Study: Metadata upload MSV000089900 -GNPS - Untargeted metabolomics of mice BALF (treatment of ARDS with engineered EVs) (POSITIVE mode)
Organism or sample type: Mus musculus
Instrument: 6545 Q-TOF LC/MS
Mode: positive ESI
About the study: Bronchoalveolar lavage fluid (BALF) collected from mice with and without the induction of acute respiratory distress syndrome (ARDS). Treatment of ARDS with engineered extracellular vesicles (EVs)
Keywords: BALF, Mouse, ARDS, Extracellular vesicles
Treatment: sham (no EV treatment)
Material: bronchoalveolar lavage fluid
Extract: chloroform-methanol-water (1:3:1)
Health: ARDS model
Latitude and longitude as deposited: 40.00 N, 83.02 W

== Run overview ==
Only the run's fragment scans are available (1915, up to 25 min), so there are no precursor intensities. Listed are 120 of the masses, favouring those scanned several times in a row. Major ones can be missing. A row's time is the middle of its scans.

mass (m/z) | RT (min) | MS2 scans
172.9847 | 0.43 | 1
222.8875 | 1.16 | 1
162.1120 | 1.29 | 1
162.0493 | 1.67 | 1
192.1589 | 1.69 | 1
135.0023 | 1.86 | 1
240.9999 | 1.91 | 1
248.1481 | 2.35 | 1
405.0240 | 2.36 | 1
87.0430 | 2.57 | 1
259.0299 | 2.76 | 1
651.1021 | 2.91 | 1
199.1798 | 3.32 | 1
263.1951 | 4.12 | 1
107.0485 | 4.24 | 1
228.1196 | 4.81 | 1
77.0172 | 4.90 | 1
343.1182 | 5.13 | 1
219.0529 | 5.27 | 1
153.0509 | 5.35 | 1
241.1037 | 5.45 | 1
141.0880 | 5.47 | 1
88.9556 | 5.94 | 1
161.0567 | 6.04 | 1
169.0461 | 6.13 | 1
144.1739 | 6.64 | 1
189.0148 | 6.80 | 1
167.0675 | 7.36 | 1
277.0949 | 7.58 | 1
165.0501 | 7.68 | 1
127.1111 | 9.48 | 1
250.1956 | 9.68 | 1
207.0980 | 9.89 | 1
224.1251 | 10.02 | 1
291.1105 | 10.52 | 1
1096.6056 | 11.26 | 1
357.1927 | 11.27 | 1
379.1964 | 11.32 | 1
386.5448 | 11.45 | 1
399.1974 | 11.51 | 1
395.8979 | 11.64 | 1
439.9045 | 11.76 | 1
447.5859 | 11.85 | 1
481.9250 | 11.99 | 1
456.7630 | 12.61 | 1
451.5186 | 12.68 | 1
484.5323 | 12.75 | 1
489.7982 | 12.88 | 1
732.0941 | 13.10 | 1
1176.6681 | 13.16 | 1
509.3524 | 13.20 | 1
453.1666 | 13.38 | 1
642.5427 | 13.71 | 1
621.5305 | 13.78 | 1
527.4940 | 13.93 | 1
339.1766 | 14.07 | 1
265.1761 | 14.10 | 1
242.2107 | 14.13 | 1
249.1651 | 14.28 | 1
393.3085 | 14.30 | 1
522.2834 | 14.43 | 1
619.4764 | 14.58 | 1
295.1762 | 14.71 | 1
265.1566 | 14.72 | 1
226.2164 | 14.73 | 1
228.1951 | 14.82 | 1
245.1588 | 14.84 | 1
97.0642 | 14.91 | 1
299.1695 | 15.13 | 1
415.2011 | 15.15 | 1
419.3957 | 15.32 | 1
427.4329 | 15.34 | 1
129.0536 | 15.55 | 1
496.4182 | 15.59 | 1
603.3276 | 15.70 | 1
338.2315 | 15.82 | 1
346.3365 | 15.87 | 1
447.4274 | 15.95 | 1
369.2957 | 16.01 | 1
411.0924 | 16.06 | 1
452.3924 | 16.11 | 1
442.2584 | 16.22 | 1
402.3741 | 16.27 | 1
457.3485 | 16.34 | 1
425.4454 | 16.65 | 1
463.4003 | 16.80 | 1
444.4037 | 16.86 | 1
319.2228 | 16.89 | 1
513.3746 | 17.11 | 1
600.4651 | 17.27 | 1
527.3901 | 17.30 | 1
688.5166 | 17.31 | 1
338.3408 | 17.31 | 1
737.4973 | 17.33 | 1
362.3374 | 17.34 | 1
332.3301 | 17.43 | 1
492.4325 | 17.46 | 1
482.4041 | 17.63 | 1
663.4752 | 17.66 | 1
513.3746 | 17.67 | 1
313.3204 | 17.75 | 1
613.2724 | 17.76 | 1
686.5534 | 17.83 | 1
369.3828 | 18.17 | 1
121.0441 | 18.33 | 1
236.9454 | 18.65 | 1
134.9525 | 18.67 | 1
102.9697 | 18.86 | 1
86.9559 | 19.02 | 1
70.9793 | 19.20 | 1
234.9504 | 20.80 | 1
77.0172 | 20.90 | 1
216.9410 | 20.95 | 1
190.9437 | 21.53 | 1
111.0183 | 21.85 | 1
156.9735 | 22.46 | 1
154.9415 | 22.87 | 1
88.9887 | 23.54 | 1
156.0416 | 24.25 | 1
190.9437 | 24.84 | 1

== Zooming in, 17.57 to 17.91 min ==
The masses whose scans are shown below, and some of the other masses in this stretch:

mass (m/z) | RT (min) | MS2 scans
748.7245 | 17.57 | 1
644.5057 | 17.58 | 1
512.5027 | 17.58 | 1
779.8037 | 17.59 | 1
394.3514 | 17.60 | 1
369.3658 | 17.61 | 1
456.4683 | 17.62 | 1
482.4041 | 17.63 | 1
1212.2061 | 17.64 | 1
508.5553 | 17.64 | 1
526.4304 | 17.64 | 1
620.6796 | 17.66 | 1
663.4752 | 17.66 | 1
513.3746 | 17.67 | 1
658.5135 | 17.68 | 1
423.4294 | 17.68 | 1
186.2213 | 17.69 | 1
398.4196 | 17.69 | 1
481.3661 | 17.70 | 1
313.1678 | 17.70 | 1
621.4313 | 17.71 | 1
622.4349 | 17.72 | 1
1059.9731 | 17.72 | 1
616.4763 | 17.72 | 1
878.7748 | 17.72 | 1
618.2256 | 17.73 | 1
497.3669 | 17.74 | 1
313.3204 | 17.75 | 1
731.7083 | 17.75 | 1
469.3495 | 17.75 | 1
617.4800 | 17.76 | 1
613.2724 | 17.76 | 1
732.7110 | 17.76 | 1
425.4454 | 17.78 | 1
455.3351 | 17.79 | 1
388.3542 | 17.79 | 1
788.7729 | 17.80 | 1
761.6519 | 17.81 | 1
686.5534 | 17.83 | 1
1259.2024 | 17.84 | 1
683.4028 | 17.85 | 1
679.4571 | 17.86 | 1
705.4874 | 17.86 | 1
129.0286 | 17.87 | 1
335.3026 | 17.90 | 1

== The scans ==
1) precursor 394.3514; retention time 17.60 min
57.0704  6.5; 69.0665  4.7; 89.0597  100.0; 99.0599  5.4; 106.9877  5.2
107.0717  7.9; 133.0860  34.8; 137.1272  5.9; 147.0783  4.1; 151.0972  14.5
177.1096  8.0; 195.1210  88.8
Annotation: Ion C21H48NO5+, likely [M+NH4]+ of C21H44O5; structure open.
Ranked candidates for C21H44O5 [M+NH4]+: 2-[2-[2-(2-tridecoxyethoxy)ethoxy]ethoxy]ethanol, CCCCCCCCCCCCCOCCOCCOCCOCCO: 0.13 | 2-[2-[2-(2-tridecan-7-yloxyethoxy)ethoxy]ethoxy]ethanol, CCCCCCC(CCCCCC)OCCOCCOCCOCCO: 0.06 | CCCCCCCCCCCC(C)OCCOCCOCCOCCO (in silico): 0.04 | other: 0.77
Peak formulas, by exact mass: m/z 195.1210 C8H19O5+ | m/z 57.0704 C4H9+

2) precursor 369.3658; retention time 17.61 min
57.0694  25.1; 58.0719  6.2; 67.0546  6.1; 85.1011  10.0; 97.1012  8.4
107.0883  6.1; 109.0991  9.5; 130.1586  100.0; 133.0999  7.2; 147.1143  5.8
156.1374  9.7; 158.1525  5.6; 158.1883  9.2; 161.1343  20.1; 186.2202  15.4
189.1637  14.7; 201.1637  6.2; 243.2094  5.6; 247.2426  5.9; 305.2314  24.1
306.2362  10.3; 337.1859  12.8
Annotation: Unassigned.

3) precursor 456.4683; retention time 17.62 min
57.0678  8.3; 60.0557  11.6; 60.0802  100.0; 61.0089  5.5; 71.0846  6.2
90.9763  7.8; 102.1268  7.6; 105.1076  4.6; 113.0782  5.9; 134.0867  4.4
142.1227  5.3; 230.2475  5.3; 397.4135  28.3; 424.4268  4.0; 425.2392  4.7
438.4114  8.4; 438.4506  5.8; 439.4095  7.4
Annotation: No annotation.

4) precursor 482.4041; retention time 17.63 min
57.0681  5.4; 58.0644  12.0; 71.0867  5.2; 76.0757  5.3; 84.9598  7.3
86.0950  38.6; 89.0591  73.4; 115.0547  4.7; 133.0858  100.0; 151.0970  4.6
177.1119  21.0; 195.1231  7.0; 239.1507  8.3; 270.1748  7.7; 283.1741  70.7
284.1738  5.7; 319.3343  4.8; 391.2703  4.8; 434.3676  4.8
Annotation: Ion C25H56NO7+, likely [M+NH4]+ of C25H52O7; structure open.
Ranked candidates for C25H52O7 [M+NH4]+: CCCCCCCCCCCCCOCCOCCOCCOCCOCCOCCO: 0.50 | other: 0.50
Peak formulas, by exact mass: m/z 319.3343 C23H43+ | m/z 283.1741 C12H27O7+ | m/z 115.0547 C9H7+

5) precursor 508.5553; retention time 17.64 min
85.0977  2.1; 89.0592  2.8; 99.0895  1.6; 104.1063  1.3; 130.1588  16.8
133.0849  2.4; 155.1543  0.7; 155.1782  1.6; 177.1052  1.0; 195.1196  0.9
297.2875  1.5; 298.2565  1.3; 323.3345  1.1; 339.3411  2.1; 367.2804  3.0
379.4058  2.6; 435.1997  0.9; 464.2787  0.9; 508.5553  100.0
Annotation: Unassigned.

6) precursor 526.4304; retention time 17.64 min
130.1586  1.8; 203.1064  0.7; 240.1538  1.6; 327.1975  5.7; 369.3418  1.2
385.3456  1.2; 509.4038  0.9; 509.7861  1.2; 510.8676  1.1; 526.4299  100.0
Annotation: The ion is C27H60NO8+. A better scan would help confirm this.

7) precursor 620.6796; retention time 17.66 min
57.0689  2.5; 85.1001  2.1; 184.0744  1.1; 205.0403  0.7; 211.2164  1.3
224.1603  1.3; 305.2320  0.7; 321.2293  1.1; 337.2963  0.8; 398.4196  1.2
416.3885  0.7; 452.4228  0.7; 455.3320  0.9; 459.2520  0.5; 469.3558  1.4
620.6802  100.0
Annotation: No annotation.

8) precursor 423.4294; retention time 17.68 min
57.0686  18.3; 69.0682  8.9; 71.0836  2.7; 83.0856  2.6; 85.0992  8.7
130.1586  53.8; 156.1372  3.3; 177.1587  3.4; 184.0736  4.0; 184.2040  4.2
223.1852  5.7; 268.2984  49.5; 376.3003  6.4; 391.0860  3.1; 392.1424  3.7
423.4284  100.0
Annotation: Ion C27H55N2O+, likely [M+H]+ of C27H54N2O; structure open. A better scan would help confirm this.
Ranked candidates for C27H54N2O [M+H]+: CCCCCCCCC=CCCCCCCCCNC(=O)NCCCCCCCC (in silico): 0.19 | other: 0.81
Peak formulas, by exact mass: m/z 423.4284 C27H55N2O+ (precursor) | m/z 268.2984 C18H38N+ | m/z 156.1372 C9H18NO+ | m/z 130.1586 C8H20N+ | m/z 83.0856 C6H11+

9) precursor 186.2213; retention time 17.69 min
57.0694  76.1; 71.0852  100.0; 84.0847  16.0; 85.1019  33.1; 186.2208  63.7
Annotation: The ion is C12H28N+.
Peak formulas, by exact mass: m/z 186.2208 C12H28N+ (precursor) | m/z 71.0852 C5H11+ | m/z 57.0694 C4H9+

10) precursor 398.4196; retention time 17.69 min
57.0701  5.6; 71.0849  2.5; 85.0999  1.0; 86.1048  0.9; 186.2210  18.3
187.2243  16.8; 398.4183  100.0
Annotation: Best ion formula, uncertain: C25H53N2O+. The selected precursor is its M+1 isotope peak.

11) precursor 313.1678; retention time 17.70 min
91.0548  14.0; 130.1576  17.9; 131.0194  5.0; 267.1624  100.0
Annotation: Mass differences fit CH2O2 to 267.1624.

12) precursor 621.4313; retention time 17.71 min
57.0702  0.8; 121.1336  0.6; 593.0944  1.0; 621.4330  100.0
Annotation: Best ion formula, uncertain: C34H62NaO8+. This ion alone may not settle the call.

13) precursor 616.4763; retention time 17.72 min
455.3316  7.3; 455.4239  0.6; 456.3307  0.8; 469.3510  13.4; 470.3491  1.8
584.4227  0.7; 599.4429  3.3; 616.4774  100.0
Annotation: Best ion formula, uncertain: C34H66NO8+.
Peak formulas, by exact mass: m/z 616.4774 C34H66NO8+ (precursor) | m/z 469.3510 C27H49O6+ | m/z 456.3307 C25H46NO6+ | m/z 455.4239 C32H55O+

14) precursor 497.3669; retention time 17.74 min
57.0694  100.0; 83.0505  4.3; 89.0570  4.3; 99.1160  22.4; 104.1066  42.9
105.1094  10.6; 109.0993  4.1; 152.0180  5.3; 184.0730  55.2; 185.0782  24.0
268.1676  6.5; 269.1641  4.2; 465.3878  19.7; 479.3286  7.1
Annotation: No confident match or formula.

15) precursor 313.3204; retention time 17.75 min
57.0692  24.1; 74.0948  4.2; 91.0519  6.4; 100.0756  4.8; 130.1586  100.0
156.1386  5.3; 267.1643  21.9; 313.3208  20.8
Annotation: Tentative formulas, best first: C19H41N2O+, score 0.57. Top candidate: [M+H]+ of C19H40N2O. If C19H41N2O+: assigned product ions: 156.1386 C9H18NO+, 130.1586 C8H20N+, 100.0756 C5H10NO+, 57.0692 C4H9+.

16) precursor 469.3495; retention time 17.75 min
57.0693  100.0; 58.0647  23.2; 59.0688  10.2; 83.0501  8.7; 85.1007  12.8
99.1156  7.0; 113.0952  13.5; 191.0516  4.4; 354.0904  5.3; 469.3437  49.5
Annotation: Unassigned.

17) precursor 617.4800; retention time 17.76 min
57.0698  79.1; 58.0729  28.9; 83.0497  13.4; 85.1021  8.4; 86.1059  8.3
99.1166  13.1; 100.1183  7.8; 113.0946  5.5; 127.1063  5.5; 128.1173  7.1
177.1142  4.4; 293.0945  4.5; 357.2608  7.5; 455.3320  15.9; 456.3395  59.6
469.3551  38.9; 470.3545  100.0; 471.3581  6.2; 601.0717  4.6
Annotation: Best ion formula, uncertain: C34H66NO8+. The selected precursor is its M+1 isotope peak.

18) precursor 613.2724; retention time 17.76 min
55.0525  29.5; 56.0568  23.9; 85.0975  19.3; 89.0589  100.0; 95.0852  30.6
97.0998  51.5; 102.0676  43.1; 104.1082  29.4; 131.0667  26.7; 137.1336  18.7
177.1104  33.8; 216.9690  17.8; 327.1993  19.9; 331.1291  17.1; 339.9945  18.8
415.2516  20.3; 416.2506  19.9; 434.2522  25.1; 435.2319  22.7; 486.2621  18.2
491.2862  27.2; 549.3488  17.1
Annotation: No confident match or formula.

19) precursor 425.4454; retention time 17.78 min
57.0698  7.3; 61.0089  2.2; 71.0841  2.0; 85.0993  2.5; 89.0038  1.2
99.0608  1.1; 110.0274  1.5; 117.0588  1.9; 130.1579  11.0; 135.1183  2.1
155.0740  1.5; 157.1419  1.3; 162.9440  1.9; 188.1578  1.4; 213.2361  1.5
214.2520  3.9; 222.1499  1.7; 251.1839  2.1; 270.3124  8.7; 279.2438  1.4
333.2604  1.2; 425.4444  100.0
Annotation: Best ion formula, uncertain: C27H57N2O+.

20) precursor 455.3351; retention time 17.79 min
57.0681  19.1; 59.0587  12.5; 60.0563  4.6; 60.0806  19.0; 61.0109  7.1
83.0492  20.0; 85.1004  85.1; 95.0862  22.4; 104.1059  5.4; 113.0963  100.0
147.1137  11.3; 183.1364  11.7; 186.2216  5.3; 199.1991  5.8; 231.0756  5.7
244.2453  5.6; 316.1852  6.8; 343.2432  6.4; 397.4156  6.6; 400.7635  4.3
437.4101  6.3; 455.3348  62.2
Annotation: Best ion formula, uncertain: C26H47O6+.
Peak formulas, by exact mass: m/z 455.3348 C26H47O6+ (precursor) | m/z 183.1364 C11H19O2+ | m/z 113.0963 C7H13O+ | m/z 85.1004 C6H13+ | m/z 83.0492 C5H7O+

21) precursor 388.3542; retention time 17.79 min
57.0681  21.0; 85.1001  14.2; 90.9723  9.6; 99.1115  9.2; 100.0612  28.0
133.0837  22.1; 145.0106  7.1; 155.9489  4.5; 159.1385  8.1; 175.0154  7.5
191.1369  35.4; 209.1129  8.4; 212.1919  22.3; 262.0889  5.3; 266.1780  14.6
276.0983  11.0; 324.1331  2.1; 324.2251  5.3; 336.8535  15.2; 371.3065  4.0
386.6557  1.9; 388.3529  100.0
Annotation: Best ion formula, uncertain: C24H47NNaO+. This ion alone may not settle the call. Some main peaks are unassigned, so the spectrum may be mixed.

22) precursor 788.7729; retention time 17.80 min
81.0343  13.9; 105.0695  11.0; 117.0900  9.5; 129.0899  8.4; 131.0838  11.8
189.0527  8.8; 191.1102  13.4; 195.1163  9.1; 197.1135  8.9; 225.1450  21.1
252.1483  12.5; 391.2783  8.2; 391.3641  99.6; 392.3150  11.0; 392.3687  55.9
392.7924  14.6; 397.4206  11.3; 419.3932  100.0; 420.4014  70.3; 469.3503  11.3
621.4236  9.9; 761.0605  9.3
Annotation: Not annotated.

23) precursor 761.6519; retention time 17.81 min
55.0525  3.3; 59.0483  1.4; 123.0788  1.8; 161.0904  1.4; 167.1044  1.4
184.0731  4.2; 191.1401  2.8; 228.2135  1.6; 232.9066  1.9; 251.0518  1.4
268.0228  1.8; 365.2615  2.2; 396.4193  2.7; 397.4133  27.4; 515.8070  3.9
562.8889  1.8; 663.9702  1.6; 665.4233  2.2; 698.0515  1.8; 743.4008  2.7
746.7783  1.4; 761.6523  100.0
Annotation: Ion C43H90N2O6P+, likely [M+H]+ of C43H89N2O6P; structure open.
Peak formulas, by exact mass: m/z 761.6523 C43H90N2O6P+ (precursor) | m/z 397.4133 C25H53N2O+ | m/z 396.4193 C26H54NO+ | m/z 184.0731 C5H15NO4P+ | m/z 59.0483 C3H7O+

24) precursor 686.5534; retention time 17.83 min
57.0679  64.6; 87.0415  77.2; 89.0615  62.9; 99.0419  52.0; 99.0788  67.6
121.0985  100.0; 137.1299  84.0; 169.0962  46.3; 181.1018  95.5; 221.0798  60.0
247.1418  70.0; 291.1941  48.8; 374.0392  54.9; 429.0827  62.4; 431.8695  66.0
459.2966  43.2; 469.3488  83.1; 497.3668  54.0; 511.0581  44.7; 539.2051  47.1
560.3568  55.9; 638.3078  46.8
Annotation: The ion is C39H76NO8+. A better scan would help confirm this. Some main peaks are unassigned, so the spectrum may be mixed.

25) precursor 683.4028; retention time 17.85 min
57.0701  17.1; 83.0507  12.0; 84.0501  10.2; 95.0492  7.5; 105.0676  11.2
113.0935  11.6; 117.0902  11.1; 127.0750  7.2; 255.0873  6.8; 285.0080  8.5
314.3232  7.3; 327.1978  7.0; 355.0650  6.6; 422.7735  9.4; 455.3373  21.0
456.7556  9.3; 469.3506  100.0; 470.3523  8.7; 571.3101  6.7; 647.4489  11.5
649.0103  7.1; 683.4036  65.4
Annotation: No confident match or formula.

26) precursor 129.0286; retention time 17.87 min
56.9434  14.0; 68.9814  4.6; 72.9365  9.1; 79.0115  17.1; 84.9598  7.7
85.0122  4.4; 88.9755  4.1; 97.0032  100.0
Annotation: Reads as inorganic or metal-containing ion. A better scan would help confirm this.

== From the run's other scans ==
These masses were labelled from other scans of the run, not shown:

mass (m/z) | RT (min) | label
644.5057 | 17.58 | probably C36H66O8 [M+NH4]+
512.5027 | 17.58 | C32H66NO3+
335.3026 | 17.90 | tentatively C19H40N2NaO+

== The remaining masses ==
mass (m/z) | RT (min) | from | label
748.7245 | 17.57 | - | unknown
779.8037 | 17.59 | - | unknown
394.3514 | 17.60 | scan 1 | probably C21H44O5 [M+NH4]+
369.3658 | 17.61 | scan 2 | unknown
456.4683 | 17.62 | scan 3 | unknown
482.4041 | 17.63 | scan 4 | probably C25H52O7 [M+NH4]+
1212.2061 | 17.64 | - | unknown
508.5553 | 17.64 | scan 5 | unknown
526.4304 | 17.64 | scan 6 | probably C27H60NO8+
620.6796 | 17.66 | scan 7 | unknown
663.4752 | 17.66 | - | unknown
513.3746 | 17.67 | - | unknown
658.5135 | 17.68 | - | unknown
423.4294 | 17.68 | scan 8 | probably C27H54N2O [M+H]+
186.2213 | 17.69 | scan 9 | C12H28N+
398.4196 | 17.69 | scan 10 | perhaps an isotope peak of C25H53N2O+
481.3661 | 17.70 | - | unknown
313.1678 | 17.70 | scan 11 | unknown
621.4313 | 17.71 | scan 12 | tentatively C34H62NaO8+
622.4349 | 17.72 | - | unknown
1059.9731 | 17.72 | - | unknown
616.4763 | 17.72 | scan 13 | tentatively C34H66NO8+
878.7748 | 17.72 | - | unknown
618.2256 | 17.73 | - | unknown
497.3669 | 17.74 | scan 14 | unknown
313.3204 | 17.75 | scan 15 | unknown
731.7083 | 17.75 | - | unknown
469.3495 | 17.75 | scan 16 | unknown
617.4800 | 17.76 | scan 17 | perhaps an isotope peak of C34H66NO8+
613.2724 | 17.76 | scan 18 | unknown
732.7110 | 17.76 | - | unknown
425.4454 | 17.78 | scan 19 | tentatively C27H57N2O+
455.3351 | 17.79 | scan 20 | tentatively C26H47O6+
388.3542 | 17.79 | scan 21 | tentatively C24H47NNaO+ (the spectrum may be mixed)
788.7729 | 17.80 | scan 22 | unknown
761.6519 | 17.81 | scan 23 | probably C43H89N2O6P [M+H]+
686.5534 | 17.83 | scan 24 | probably C39H76NO8+ (the spectrum may be mixed)
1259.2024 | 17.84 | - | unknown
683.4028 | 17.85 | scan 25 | unknown
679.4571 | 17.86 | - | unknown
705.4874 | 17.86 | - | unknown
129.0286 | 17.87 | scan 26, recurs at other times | probably an inorganic or metal-containing ion (perhaps background, or a peak's tail)